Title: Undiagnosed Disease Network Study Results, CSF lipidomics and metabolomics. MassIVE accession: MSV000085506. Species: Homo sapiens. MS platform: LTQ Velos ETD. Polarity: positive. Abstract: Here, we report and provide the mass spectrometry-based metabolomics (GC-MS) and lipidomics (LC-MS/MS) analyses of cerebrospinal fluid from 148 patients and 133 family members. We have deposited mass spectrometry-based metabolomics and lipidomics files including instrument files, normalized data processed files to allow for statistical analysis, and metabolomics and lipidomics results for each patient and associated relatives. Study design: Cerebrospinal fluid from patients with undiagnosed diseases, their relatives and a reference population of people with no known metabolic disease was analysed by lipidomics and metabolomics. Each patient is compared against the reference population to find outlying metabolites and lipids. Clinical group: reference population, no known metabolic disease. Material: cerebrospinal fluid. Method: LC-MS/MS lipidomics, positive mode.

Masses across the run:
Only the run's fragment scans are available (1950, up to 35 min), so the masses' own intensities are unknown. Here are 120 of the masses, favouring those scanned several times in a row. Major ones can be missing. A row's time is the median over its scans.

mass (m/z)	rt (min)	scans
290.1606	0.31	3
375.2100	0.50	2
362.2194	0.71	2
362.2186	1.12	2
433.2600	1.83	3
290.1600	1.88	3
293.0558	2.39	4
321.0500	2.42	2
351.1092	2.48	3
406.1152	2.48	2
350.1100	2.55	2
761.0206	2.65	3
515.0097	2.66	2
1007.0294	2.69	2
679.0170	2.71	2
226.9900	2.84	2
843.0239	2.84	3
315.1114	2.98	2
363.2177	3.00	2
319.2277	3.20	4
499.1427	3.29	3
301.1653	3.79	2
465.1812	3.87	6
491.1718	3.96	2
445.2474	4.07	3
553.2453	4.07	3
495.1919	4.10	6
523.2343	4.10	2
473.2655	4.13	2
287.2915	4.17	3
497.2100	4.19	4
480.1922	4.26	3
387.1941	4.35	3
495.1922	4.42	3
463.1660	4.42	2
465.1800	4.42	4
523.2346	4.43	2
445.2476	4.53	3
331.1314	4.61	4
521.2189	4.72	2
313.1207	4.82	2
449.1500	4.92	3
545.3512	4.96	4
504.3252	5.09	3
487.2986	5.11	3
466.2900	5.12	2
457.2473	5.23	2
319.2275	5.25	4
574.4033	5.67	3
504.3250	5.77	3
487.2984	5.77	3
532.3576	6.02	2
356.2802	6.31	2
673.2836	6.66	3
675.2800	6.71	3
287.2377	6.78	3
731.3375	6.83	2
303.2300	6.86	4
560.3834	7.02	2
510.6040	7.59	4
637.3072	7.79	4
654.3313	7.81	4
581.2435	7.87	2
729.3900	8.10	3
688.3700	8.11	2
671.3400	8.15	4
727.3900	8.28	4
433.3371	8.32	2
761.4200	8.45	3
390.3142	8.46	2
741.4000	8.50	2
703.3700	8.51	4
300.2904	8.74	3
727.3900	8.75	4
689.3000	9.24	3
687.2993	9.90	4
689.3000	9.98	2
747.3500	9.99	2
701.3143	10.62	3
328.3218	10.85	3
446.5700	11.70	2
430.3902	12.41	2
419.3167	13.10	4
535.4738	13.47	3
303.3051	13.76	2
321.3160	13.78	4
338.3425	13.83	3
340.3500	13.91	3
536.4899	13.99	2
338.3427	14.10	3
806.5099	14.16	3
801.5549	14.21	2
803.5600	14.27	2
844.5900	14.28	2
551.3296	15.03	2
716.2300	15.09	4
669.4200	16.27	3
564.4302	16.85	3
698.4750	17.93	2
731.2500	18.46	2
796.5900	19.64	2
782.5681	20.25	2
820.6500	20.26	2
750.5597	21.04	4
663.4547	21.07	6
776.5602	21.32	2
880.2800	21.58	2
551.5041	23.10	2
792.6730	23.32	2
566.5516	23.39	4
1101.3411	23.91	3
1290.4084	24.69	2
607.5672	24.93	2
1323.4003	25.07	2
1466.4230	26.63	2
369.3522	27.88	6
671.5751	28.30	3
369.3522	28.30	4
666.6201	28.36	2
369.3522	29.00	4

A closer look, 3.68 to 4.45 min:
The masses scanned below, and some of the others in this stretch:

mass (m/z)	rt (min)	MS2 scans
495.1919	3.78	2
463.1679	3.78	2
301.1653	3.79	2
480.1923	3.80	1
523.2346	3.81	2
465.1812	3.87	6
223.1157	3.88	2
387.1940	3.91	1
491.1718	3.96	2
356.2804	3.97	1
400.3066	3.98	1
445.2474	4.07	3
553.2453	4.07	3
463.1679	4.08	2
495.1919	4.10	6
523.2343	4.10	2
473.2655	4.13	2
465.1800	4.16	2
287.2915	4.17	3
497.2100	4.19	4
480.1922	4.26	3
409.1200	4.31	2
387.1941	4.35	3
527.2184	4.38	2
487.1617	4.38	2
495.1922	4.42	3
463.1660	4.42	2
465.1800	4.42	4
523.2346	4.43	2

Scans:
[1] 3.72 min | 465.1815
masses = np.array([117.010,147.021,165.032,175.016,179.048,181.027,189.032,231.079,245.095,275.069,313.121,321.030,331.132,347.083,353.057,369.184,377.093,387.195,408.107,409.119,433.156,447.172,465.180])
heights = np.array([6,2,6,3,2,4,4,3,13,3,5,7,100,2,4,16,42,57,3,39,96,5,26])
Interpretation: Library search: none. Formula candidates: C27H30O5P+, score 0.09. Mass differences fit CH4O to 433.156, C4H8 to 409.119.

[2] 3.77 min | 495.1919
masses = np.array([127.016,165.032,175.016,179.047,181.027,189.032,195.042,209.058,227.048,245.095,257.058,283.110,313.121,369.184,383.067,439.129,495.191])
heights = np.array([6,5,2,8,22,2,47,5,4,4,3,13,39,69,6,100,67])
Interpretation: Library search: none. Formula candidates: C21H37O9P2+, score 0.25. Mass differences fit C4H8 to 439.129.

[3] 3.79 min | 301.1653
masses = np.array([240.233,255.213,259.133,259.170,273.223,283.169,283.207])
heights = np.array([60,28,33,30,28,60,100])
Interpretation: Tentative composition C15H25O6+. Another ion of the same compound would help confirm this.

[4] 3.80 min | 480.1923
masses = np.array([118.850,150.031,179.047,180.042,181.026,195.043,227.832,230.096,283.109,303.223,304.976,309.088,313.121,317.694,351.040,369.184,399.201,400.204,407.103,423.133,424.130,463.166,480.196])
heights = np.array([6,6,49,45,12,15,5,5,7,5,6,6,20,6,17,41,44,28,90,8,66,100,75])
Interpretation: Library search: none. Formula candidates: C29H26N3O4+, score 0.59; C24H31N3NaO4S+, score 0.16; C20H36NO8P2+, score 0.14. If C29H26N3O4+: fragment formulas: 463.166 C29H23N2O4+, 424.130 C25H18N3O4+, 423.133 C26H19N2O4+, 407.103 C25H15N2O4+, 369.184 C26H25O2+, 309.088 C17H13N2O4+, 283.109 C16H15N2O3+, 230.096 C17H12N+, 181.026 C7H5N2O4+, 150.031 C6H4N3O2+. Mass differences fit NH3 to 463.166, C4H8 to 424.130.

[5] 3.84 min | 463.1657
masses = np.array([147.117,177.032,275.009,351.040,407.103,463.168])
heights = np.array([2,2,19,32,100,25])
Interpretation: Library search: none. Formula candidates: C21H27N4O6S+, score 0.13. Mass differences fit C4H8 to 407.103.

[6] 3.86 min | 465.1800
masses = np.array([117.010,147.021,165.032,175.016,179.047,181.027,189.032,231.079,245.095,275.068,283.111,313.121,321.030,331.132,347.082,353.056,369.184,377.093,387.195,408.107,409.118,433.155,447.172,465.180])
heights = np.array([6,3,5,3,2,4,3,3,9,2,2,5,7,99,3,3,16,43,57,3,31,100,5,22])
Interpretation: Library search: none. No confident formula. Mass differences fit CH4O to 433.155, C4H8 to 409.118.

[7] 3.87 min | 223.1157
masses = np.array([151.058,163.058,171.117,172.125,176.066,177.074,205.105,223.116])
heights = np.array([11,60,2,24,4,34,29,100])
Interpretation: Likely formula C13H18OS ([M+H]+, ion C13H19OS+). Class: Thiophenols.
Fragment ions:
  151.058 C9H11S+ (C4H8O lost)
  163.058 C10H11S+ (C3H8O lost)
  177.074 C11H13S+ (C2H6O lost)
  205.105 C13H17S+ (H2O lost)
  223.116 C13H19OS+ precursor

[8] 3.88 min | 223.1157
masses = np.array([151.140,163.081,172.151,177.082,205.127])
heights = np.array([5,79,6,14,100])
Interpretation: Composition C13H19OS+; not identified further. A better scan would help confirm this. Much of the strong signal is not assigned to this ion.

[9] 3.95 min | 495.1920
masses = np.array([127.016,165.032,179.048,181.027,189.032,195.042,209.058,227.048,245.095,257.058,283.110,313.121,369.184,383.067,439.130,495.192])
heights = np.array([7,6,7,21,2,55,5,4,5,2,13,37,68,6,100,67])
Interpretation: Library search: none. Formula candidates: C21H37O9P2+, score 0.21. Mass differences fit C4H8 to 439.130.

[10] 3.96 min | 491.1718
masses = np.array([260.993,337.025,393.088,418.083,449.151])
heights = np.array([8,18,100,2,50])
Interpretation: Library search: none. No confident formula.

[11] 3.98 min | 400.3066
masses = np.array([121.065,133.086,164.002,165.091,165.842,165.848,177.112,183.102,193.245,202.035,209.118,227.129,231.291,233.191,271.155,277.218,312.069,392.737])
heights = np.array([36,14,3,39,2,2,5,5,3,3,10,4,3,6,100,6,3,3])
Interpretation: Tentatively Triton X-45(n=4), CC(C)(C)CC(C)(C)c1ccc(OCCOCCOCCOCCO)cc1 or a related isomer (C22H38O5, [M+NH4]+).
Fragment ions:
  121.065 C8H9O+
  165.091 C10H13O2+
  183.102 C10H15O3+
  209.118 C12H17O3+
  227.129 C12H19O4+
  271.155 C14H23O5+
Chance of each structure for C22H38O5 [M+NH4]+:
  Triton X-45(n=4), CC(C)(C)CC(C)(C)c1ccc(OCCOCCOCCOCCO)cc1: 0.43
  CCCCCC(C)(C)c1ccc(OCCOCCOCCOCCO)cc1: 0.04
  not listed: 0.53

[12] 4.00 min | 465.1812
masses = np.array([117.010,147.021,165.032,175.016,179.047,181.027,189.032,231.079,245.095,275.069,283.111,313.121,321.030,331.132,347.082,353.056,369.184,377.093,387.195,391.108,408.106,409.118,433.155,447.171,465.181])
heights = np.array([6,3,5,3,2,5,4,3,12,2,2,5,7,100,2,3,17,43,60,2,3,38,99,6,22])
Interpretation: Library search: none. No confident formula. Mass differences fit CH4O to 433.155, C4H8 to 409.118.

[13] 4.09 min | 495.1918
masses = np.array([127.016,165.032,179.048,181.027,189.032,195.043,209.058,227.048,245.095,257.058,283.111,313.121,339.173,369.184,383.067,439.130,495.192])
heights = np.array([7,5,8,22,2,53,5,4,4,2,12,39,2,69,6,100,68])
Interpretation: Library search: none. Formula candidates: C21H37O9P2+, score 0.24. Mass differences fit C4H8 to 439.130.

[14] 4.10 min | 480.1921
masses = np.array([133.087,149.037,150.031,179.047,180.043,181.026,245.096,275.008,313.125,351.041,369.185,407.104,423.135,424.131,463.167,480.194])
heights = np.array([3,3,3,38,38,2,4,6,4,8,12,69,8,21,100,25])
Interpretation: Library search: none. Formula candidates: C29H26N3O4+, score 0.62. If C29H26N3O4+: assigned ions: 463.167 C29H23N2O4+, 424.131 C25H18N3O4+, 423.135 C26H19N2O4+, 407.104 C25H15N2O4+, 369.185 C26H25O2+. Mass differences fit NH3 to 463.167, C4H8 to 424.131.

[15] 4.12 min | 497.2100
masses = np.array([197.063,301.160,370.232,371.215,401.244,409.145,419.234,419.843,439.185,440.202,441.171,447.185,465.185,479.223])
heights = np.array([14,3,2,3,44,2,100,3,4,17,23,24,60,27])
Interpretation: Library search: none. Formula candidates: C27H33N2O5S+, score 0.10. Mass differences fit CH4O to 465.185.

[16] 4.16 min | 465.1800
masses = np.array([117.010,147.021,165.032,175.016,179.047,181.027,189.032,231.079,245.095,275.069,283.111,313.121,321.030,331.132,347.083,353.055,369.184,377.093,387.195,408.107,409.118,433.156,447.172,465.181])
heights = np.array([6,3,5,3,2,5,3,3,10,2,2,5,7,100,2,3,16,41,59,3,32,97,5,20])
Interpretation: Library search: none. Formula candidates: C20H35O8P2+, score 0.40. Mass differences fit CH4O to 433.156, C4H8 to 409.118.

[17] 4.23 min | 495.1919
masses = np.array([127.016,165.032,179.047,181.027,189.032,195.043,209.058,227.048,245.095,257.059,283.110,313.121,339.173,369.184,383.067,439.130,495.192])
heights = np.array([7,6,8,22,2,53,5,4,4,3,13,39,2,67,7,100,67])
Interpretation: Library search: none. Formula candidates: C21H37O9P2+, score 0.24. Mass differences fit C4H8 to 439.130.

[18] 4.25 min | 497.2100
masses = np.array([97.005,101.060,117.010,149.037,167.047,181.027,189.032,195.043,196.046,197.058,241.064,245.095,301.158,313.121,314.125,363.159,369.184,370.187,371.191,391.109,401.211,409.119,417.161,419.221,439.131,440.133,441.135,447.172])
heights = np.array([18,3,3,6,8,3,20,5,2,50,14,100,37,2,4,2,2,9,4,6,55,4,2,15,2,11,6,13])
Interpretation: Tentative composition C21H39O9P2+.
Fragment ions:
  97.005 CH6O3P+
  149.037 C5H10O3P+
  167.047 C5H12O4P+
  189.032 C7H10O4P+
  195.043 C6H12O5P+
  197.058 C6H14O5P+
  301.158 C15H26O4P+
  401.211 C20H34O6P+ (CH5O3P lost)
  409.119 C16H27O8P2+ (C5H12O lost)
  447.172 C20H33O7P2+

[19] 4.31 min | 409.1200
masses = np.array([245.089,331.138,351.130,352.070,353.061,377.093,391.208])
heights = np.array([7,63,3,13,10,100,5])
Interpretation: Reads as metal adduct ion. A better scan would help confirm this.

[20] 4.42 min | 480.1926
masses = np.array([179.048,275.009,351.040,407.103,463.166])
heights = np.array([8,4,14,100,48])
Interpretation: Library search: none. Formula candidates: C29H26N3O4+, score 0.59. If C29H26N3O4+: assigned product ions: 463.166 C29H23N2O4+, 407.103 C25H15N2O4+. Mass differences fit NH3 to 463.166.

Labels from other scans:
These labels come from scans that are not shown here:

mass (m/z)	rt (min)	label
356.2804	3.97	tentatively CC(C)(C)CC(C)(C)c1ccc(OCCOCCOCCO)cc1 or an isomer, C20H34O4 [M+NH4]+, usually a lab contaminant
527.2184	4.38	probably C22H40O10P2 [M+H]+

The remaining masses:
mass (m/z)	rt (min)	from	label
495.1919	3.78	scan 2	no label
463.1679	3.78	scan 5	no label
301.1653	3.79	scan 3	tentatively C15H25O6+
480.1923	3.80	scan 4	no label
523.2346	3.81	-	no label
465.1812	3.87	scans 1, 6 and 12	no label
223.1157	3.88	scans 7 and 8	probably C13H18OS [M+H]+
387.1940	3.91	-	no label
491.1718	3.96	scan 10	no label
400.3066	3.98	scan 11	tentatively Triton X-45(n=4) or an isomer, C22H38O5 [M+NH4]+, usually a lab contaminant
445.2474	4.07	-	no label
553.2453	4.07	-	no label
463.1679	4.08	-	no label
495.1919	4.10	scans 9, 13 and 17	no label
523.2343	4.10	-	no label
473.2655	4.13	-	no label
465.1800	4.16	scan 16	no label
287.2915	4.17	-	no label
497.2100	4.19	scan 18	tentatively C21H39O9P2+
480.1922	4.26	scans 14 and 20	no label
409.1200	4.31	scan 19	probably a metal adduct ion
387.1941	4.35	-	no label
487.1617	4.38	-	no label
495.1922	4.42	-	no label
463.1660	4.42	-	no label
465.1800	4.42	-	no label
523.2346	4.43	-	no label